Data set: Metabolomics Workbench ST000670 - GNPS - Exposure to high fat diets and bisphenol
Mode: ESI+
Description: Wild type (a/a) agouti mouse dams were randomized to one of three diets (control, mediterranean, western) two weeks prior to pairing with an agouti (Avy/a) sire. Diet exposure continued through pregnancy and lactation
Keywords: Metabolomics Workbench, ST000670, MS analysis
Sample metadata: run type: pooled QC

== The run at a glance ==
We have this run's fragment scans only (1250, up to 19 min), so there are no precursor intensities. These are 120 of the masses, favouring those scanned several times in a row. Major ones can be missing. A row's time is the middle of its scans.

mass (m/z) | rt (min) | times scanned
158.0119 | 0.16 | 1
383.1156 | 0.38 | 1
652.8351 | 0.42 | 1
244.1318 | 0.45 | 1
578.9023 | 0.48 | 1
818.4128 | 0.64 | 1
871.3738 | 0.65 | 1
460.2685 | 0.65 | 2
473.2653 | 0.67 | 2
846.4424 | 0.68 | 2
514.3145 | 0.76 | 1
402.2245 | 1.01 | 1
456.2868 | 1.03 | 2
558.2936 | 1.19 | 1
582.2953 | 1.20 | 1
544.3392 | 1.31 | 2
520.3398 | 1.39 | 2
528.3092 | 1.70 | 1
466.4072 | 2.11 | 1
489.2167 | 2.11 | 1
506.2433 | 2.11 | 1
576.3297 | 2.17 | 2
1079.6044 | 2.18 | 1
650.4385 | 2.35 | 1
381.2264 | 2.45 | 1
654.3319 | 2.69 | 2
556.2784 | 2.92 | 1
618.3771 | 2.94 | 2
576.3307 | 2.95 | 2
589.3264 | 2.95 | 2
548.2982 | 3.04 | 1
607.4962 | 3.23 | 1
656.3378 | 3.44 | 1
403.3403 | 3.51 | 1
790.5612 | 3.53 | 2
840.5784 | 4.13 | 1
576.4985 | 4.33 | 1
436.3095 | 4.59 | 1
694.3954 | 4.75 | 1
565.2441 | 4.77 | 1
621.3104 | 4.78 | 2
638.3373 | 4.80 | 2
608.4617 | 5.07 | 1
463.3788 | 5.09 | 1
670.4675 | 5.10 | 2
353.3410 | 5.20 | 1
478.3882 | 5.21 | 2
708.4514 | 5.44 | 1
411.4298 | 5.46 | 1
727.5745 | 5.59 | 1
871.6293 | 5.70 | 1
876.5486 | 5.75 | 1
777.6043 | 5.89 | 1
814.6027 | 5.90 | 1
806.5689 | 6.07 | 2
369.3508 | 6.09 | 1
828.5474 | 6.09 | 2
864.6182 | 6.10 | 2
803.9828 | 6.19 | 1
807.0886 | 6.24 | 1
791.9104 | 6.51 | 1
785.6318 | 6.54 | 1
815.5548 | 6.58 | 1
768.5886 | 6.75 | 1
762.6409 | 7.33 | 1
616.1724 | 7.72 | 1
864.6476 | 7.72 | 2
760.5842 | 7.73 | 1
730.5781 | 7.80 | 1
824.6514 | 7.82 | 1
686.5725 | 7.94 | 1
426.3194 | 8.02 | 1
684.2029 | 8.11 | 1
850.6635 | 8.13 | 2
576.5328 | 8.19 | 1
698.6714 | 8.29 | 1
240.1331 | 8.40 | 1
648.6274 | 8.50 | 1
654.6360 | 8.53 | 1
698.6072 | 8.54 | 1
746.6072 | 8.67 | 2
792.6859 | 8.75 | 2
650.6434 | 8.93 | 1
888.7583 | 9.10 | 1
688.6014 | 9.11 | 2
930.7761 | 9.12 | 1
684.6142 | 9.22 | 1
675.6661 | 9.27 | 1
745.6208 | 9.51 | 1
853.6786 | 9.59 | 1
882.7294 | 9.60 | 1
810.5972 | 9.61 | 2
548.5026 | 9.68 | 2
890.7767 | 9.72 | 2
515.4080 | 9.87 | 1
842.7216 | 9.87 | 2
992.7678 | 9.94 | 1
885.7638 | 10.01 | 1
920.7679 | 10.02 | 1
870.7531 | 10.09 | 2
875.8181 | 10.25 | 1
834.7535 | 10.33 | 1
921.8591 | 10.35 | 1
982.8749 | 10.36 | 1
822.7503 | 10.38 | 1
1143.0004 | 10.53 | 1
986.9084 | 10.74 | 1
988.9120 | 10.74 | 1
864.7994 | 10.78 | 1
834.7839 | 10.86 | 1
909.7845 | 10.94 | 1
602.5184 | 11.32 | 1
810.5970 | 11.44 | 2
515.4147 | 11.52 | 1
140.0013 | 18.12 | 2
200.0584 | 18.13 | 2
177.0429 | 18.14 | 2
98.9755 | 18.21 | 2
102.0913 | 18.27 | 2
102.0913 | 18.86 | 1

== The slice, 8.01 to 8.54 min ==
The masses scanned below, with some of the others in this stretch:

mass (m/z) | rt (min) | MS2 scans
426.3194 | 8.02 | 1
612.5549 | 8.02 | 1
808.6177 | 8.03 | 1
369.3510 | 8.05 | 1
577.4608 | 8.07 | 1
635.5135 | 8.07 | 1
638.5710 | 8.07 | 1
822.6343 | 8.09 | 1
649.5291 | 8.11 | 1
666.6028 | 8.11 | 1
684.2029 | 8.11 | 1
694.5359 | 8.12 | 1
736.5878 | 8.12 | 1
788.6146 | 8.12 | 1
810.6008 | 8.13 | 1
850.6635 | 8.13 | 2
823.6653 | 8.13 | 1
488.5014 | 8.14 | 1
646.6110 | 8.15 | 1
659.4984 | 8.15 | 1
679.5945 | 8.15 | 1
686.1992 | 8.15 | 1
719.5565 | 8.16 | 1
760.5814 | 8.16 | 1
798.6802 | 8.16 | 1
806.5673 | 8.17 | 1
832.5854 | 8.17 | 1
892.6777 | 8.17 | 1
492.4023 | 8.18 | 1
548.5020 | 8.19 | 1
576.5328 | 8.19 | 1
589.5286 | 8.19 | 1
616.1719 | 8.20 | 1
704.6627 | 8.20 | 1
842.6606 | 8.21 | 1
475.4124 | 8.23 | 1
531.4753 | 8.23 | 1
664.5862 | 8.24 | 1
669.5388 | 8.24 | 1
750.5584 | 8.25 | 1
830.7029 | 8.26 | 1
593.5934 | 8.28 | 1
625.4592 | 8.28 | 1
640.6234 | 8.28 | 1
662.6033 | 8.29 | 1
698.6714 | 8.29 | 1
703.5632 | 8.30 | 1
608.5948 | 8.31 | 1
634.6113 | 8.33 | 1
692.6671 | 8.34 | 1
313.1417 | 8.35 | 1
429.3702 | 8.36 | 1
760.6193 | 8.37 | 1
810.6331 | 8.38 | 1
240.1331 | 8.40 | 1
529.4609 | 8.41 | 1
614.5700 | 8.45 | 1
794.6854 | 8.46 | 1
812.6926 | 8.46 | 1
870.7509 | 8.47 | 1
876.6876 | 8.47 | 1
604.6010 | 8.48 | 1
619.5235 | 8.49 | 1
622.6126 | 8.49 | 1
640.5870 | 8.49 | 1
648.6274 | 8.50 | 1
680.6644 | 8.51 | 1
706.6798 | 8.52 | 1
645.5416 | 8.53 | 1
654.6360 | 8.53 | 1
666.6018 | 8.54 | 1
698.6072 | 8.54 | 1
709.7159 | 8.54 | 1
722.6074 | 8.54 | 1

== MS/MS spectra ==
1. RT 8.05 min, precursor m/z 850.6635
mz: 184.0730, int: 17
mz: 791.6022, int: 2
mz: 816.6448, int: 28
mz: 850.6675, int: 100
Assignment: ether phosphatidylcholine; PC O-42:5; C50H92NO7P; [M+H]+.

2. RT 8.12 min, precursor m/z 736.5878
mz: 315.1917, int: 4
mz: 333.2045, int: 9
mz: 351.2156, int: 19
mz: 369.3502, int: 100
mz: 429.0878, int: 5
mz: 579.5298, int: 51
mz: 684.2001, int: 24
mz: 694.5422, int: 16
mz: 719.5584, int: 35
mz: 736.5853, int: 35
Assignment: Precursor loses C3H6 to 694.5422. Likely formula C47H74O5 ([M+NH4]+, ion C47H78NO5+). Class: Steroids and steroid derivatives.

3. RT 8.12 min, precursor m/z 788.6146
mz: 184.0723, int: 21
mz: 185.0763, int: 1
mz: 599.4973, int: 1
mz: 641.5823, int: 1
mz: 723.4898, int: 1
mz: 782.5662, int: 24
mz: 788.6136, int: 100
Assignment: Level 3: PC 36:1 | C44H86NO8P | [M+H]+. Sum composition; the individual chains are not resolved.

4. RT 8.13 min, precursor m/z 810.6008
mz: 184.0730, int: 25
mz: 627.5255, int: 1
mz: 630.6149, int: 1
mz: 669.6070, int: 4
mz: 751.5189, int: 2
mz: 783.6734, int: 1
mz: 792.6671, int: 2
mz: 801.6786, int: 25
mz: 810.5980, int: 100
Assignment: phosphatidylcholine; PC 38:4; C46H84NO8P; [M+H]+.

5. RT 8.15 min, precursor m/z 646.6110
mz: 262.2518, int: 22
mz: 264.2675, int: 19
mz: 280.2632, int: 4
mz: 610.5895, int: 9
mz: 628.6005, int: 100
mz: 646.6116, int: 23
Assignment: Composition C42H80NO3+; not identified further. Class: Sphingolipids.

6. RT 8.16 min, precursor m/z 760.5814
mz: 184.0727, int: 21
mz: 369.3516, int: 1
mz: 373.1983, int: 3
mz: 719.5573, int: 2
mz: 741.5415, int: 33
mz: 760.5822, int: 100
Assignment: Fragments are those of a phosphatidylcholine. Mass fits PC 34:1, C42H82NO8P, as [M+H]+.

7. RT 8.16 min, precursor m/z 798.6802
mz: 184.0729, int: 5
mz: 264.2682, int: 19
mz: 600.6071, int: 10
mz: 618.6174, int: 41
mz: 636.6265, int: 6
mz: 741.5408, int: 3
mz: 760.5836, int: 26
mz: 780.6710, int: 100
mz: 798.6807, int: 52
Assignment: Likely formula C47H91NO8 ([M+H]+, ion C47H92NO8+). Class: Sphingolipids.

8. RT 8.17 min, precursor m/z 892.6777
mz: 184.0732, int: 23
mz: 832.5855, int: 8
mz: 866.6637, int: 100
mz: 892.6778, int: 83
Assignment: A weak lead: PC 44:5, C52H94NO8P, [M+H]+.

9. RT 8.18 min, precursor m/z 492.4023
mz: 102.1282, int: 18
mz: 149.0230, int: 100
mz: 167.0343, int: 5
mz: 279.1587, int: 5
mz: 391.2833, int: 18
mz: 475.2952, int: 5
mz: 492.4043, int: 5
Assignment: Tentative composition C30H54NO4+. A better scan would help confirm this.

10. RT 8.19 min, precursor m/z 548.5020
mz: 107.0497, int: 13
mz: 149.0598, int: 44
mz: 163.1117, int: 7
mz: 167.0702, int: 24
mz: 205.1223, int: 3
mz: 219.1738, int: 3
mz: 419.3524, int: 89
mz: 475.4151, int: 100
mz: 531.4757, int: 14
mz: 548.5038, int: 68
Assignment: Composition C35H66NO3+; not identified further. Class: Fatty Acyls.

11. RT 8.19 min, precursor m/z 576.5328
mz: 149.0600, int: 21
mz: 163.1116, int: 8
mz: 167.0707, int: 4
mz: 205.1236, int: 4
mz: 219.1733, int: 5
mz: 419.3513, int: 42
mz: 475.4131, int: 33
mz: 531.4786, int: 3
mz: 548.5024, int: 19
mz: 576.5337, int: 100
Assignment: Precursor loses C2H4 to 548.5024. Tentative composition C37H70NO3+.

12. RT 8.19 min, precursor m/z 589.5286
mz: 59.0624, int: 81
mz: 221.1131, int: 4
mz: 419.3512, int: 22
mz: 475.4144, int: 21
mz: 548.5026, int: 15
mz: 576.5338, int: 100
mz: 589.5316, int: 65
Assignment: Composition C37H69N2O3+; not identified further. Another ion of the same compound would help confirm this. Some main peaks are unassigned, so the spectrum may be mixed.

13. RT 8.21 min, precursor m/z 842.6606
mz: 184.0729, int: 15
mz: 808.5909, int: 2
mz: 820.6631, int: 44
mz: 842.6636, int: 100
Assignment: Tentative composition C48H93NO8P+. A better scan would help confirm this.

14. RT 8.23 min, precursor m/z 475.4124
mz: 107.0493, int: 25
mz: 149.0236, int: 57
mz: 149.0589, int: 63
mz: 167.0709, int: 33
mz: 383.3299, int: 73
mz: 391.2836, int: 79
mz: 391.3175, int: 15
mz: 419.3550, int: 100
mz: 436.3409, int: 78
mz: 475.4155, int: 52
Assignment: Tentative composition C31H55O3+. A better scan would help confirm this.

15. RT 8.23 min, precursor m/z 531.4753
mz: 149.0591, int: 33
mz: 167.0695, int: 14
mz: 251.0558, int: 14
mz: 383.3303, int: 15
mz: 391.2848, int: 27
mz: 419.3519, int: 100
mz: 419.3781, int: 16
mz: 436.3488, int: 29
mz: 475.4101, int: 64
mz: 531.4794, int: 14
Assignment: Tentative composition C35H63O3+. A better scan would help confirm this.

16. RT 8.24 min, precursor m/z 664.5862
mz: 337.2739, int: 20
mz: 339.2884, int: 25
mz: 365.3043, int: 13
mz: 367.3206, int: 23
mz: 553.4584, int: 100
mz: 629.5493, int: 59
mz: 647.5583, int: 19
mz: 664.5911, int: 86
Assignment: Fragments are those of a diacylglycerol. Mass fits DG 38:3, C41H74O5, as [M+NH4]+.

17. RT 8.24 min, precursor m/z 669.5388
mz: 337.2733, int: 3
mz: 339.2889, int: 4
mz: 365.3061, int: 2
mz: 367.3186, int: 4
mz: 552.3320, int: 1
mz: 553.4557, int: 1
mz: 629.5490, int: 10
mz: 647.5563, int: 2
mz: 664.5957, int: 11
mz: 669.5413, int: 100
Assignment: Composition C41H74NaO5+; not identified further. Class: Glycerolipids.

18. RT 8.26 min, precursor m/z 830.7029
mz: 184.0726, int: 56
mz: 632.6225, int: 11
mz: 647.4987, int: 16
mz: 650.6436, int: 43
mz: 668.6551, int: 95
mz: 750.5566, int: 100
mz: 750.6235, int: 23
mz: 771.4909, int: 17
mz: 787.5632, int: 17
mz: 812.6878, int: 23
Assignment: ether phosphatidylcholine; PC O-40:1; C48H96NO7P; [M+H]+.

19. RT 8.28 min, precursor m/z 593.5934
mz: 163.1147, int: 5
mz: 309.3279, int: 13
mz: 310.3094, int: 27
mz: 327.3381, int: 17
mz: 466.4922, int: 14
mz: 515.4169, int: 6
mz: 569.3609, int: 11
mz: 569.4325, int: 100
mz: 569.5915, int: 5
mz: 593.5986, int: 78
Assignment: Tentative composition C38H77N2O2+. A better scan would help confirm this.

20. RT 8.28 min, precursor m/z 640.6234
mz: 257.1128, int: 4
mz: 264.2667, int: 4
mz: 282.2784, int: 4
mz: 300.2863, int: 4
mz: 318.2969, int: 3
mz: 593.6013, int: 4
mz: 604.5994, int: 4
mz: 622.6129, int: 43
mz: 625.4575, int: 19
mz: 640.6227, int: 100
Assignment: Precursor loses H2O to 622.6129. Likely formula C40H81NO4 ([M+H]+, ion C40H82NO4+). Class: Sphingolipids.

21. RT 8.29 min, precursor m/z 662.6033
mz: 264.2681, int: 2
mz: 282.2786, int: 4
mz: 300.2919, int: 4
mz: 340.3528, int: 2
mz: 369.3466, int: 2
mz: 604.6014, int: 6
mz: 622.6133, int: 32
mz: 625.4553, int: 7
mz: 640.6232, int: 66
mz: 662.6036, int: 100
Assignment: Appears at about the same time as scan 20, and together they fit one molecule, C40H81NO4, as [M+H]+ there and [M+Na]+ here. That would make the ion C40H81NNaO4+.

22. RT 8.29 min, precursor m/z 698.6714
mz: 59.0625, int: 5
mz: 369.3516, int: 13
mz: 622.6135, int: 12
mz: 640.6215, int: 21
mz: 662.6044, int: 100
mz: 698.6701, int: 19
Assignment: Reads as inorganic or metal-containing ion. A better scan would help confirm this.

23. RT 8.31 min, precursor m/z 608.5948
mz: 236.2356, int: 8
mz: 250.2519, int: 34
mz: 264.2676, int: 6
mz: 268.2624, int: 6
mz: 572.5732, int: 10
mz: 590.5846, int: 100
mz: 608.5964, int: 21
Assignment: Precursor loses H2O to 590.5846. A weak lead: Cer 39:1;O2, C39H77NO3, [M+H]+.

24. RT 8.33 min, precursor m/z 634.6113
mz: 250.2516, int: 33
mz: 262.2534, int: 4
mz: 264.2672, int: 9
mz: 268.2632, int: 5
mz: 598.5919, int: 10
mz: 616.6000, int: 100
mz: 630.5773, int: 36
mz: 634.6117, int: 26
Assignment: Precursor loses H2O to 616.6000. Likely formula C41H79NO3 ([M+H]+, ion C41H80NO3+). Class: Sphingolipids.

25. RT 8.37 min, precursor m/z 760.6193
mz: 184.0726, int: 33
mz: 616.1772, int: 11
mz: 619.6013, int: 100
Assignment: Precursor loses C2H8NO4P to 619.6013. Tentative composition C43H87NO7P+. A better scan would help confirm this.

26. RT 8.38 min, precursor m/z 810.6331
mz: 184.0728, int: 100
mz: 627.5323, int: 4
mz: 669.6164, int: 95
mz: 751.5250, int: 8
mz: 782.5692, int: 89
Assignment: Precursor loses C2H8NO4P to 669.6164. Tentative composition C47H89NO7P+. Class: Glycerophospholipids. A better scan would help confirm this.

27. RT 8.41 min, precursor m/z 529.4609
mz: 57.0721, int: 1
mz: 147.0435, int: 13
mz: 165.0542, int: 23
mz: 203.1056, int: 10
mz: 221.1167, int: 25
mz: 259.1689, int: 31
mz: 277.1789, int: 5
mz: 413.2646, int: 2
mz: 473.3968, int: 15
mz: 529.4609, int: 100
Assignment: [M+H]+ of C35H60O3; a weak lead is CCCCCCCCCCCCCCCCCCOC(=O)C=Cc1cc(C(C)(C)C)c(O)c(C(C)(C)C)c1 or something close to it.

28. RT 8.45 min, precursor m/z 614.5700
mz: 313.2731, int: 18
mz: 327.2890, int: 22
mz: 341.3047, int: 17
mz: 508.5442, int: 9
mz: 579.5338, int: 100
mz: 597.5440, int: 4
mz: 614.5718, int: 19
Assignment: Lipid: DG 34:0 (C37H72O5, [M+NH4]+).

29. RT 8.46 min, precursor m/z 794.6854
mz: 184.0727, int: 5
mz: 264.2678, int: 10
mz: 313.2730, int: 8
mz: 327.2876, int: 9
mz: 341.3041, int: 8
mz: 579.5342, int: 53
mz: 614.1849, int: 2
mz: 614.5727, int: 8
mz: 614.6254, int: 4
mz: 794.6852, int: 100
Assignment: Probably HexCer 42:1;O2, C48H93NO8, as [M+H-H2O]+.

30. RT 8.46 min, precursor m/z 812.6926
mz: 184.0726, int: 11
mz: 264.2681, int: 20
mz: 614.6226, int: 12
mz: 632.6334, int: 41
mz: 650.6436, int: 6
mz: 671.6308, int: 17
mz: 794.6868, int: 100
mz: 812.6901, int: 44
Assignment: Composition C48H94NO8+; not identified further. Class: Sphingolipids.

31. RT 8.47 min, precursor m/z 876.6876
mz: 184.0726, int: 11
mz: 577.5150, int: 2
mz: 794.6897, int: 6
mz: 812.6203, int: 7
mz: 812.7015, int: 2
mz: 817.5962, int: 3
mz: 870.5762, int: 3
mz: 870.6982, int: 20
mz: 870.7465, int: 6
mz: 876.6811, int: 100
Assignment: [M+H]+ of PC O-44:6, C52H94NO7P (rule-based lipid annotation).

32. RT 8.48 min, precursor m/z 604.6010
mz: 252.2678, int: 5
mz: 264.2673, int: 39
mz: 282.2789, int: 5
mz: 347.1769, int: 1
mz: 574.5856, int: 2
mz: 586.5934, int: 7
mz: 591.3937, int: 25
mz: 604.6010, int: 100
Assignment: Composition C40H78NO2+; not identified further. Class: Sphingolipids.

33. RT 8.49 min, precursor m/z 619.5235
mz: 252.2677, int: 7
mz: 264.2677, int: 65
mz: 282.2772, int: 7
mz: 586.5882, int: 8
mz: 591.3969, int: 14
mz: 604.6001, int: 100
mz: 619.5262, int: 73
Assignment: Comes out with scan 28, and the two masses fit one molecule, C37H72O5, as [M+NH4]+ there and [M+Na]+ here. So this ion is probably C37H72NaO5+.

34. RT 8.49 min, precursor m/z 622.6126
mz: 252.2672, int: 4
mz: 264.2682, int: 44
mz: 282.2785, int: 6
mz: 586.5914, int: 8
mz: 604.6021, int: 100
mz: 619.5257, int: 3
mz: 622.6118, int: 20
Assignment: Fragments are those of a ceramide. Mass fits Cer 18:1;O2/22:0, C40H79NO3, as [M+H]+.

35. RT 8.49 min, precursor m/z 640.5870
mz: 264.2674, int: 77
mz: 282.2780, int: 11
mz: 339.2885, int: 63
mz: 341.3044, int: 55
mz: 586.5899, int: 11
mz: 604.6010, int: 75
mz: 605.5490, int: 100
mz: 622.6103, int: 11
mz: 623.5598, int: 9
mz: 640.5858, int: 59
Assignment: Composition C39H78NO5+; not identified further. Class: Glycerolipids.

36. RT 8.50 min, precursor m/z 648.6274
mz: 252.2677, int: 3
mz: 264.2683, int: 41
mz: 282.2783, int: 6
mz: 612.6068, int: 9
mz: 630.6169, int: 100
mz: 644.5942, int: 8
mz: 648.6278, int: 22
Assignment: Level 3: Cer 18:1;O2/24:1 | C42H81NO3 | [M+H]+.

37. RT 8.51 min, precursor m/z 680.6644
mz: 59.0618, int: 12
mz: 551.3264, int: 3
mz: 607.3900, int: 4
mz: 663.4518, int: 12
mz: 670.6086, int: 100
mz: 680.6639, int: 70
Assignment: Reads as inorganic or metal-containing ion. A better scan would help confirm this.

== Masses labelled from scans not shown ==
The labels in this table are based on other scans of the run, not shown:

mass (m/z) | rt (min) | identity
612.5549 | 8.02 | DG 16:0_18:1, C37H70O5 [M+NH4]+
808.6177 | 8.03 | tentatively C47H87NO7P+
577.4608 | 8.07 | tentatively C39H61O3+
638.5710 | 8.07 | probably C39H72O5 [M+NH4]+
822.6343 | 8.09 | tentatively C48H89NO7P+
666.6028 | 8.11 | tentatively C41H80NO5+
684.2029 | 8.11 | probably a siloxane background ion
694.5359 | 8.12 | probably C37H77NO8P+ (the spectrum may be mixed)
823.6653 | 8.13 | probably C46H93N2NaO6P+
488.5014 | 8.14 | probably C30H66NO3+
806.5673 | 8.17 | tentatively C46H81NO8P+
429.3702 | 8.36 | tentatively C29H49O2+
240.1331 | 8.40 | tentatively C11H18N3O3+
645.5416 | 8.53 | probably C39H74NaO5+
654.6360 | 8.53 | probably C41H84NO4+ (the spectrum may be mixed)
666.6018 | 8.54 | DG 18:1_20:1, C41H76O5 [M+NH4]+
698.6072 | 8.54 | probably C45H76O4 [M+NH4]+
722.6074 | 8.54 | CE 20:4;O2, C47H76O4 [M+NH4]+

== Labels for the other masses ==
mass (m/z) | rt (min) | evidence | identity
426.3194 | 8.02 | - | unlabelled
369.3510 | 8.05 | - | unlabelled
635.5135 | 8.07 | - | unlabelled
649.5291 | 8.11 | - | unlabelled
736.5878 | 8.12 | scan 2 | probably C47H74O5 [M+NH4]+
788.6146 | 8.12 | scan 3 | PC 36:1, C44H86NO8P [M+H]+
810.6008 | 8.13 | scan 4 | PC 38:4, C46H84NO8P [M+H]+
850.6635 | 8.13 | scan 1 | PC O-42:5, C50H92NO7P [M+H]+
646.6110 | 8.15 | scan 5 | C42H80NO3+
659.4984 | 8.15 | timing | probably [M+K]+ of the molecule that gives 638.5710 (C39H72O5)
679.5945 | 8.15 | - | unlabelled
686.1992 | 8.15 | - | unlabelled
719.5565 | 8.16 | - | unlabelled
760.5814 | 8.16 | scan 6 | PC 34:1, C42H82NO8P [M+H]+
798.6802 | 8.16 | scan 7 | probably C47H91NO8 [M+H]+
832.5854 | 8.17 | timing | probably [M+Na]+ of the molecule that gives 810.6008 (PC 38:4)
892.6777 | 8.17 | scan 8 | tentatively PC 44:5, C52H94NO8P [M+H]+
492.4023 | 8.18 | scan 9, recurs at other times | tentatively C30H54NO4+ (perhaps background, or a peak's tail)
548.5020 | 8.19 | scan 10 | C35H66NO3+
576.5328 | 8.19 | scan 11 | tentatively C37H70NO3+
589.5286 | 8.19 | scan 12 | probably C37H69N2O3+ (the spectrum may be mixed)
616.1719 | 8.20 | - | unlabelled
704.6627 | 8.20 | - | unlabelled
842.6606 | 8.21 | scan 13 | tentatively C48H93NO8P+
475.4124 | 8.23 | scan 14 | tentatively C31H55O3+
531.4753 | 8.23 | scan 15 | tentatively C35H63O3+
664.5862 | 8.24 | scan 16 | DG 38:3, C41H74O5 [M+NH4]+
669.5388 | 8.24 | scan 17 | C41H74NaO5+
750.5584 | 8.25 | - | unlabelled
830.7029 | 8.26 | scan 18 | PC O-40:1, C48H96NO7P [M+H]+
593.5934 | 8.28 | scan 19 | tentatively C38H77N2O2+
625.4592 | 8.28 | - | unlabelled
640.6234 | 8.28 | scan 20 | probably C40H81NO4 [M+H]+
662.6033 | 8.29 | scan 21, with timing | probably [M+Na]+ of the molecule that gives 640.6234 (C40H81NO4)
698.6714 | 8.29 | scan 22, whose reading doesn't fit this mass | unlabelled
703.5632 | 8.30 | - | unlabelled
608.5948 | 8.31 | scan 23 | tentatively Cer 39:1;O2, C39H77NO3 [M+H]+
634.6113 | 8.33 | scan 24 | probably C41H79NO3 [M+H]+
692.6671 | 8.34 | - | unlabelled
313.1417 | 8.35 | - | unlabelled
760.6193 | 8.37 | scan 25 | tentatively C43H87NO7P+
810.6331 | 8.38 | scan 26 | tentatively C47H89NO7P+
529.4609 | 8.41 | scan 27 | tentatively CCCCCCCCCCCCCCCCCCOC(=O)C=Cc1cc(C(C)(C)C)c(O)c(C(C)(C)C)c1 or an isomer, C35H60O3 [M+H]+, usually a lab contaminant
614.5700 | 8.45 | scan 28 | DG 34:0, C37H72O5 [M+NH4]+
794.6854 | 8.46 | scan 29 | likely HexCer 42:1;O2, C48H93NO8 [M+H-H2O]+
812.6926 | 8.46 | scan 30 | C48H94NO8+
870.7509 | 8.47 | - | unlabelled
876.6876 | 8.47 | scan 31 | PC O-44:6, C52H94NO7P [M+H]+
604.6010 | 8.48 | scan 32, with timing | probably [M+H-H2O]+ of the molecule that gives 622.6126 (Cer 18:1;O2/22:0)
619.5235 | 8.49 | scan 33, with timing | probably [M+Na]+ of the molecule that gives 614.5700 (DG 34:0)
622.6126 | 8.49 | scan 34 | Cer 18:1;O2/22:0, C40H79NO3 [M+H]+
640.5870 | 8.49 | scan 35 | C39H78NO5+
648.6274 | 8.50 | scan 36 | Cer 18:1;O2/24:1, C42H81NO3 [M+H]+
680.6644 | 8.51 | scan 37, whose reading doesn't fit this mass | unlabelled
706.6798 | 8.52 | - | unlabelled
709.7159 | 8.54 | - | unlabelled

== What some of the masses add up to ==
- At 8.07 min, 2 masses probably come from one molecule, C39H72O5: 638.5710 [M+NH4]+ and 659.4984 [M+K]+.
- At 8.13 min, 2 masses probably come from one molecule, PC 38:4 (C46H84NO8P): 810.6008 [M+H]+ and 832.5854 [M+Na]+.
- At 8.28 min, 2 masses probably come from one molecule, C40H81NO4: 640.6234 [M+H]+ and 662.6033 [M+Na]+.
- At 8.45 min, 2 masses probably come from one molecule, DG 34:0 (C37H72O5): 614.5700 [M+NH4]+ and 619.5235 [M+Na]+.
- At 8.49 min, 2 masses probably come from one molecule, Cer 18:1;O2/22:0 (C40H79NO3): 622.6126 [M+H]+ and 604.6010 [M+H-H2O]+.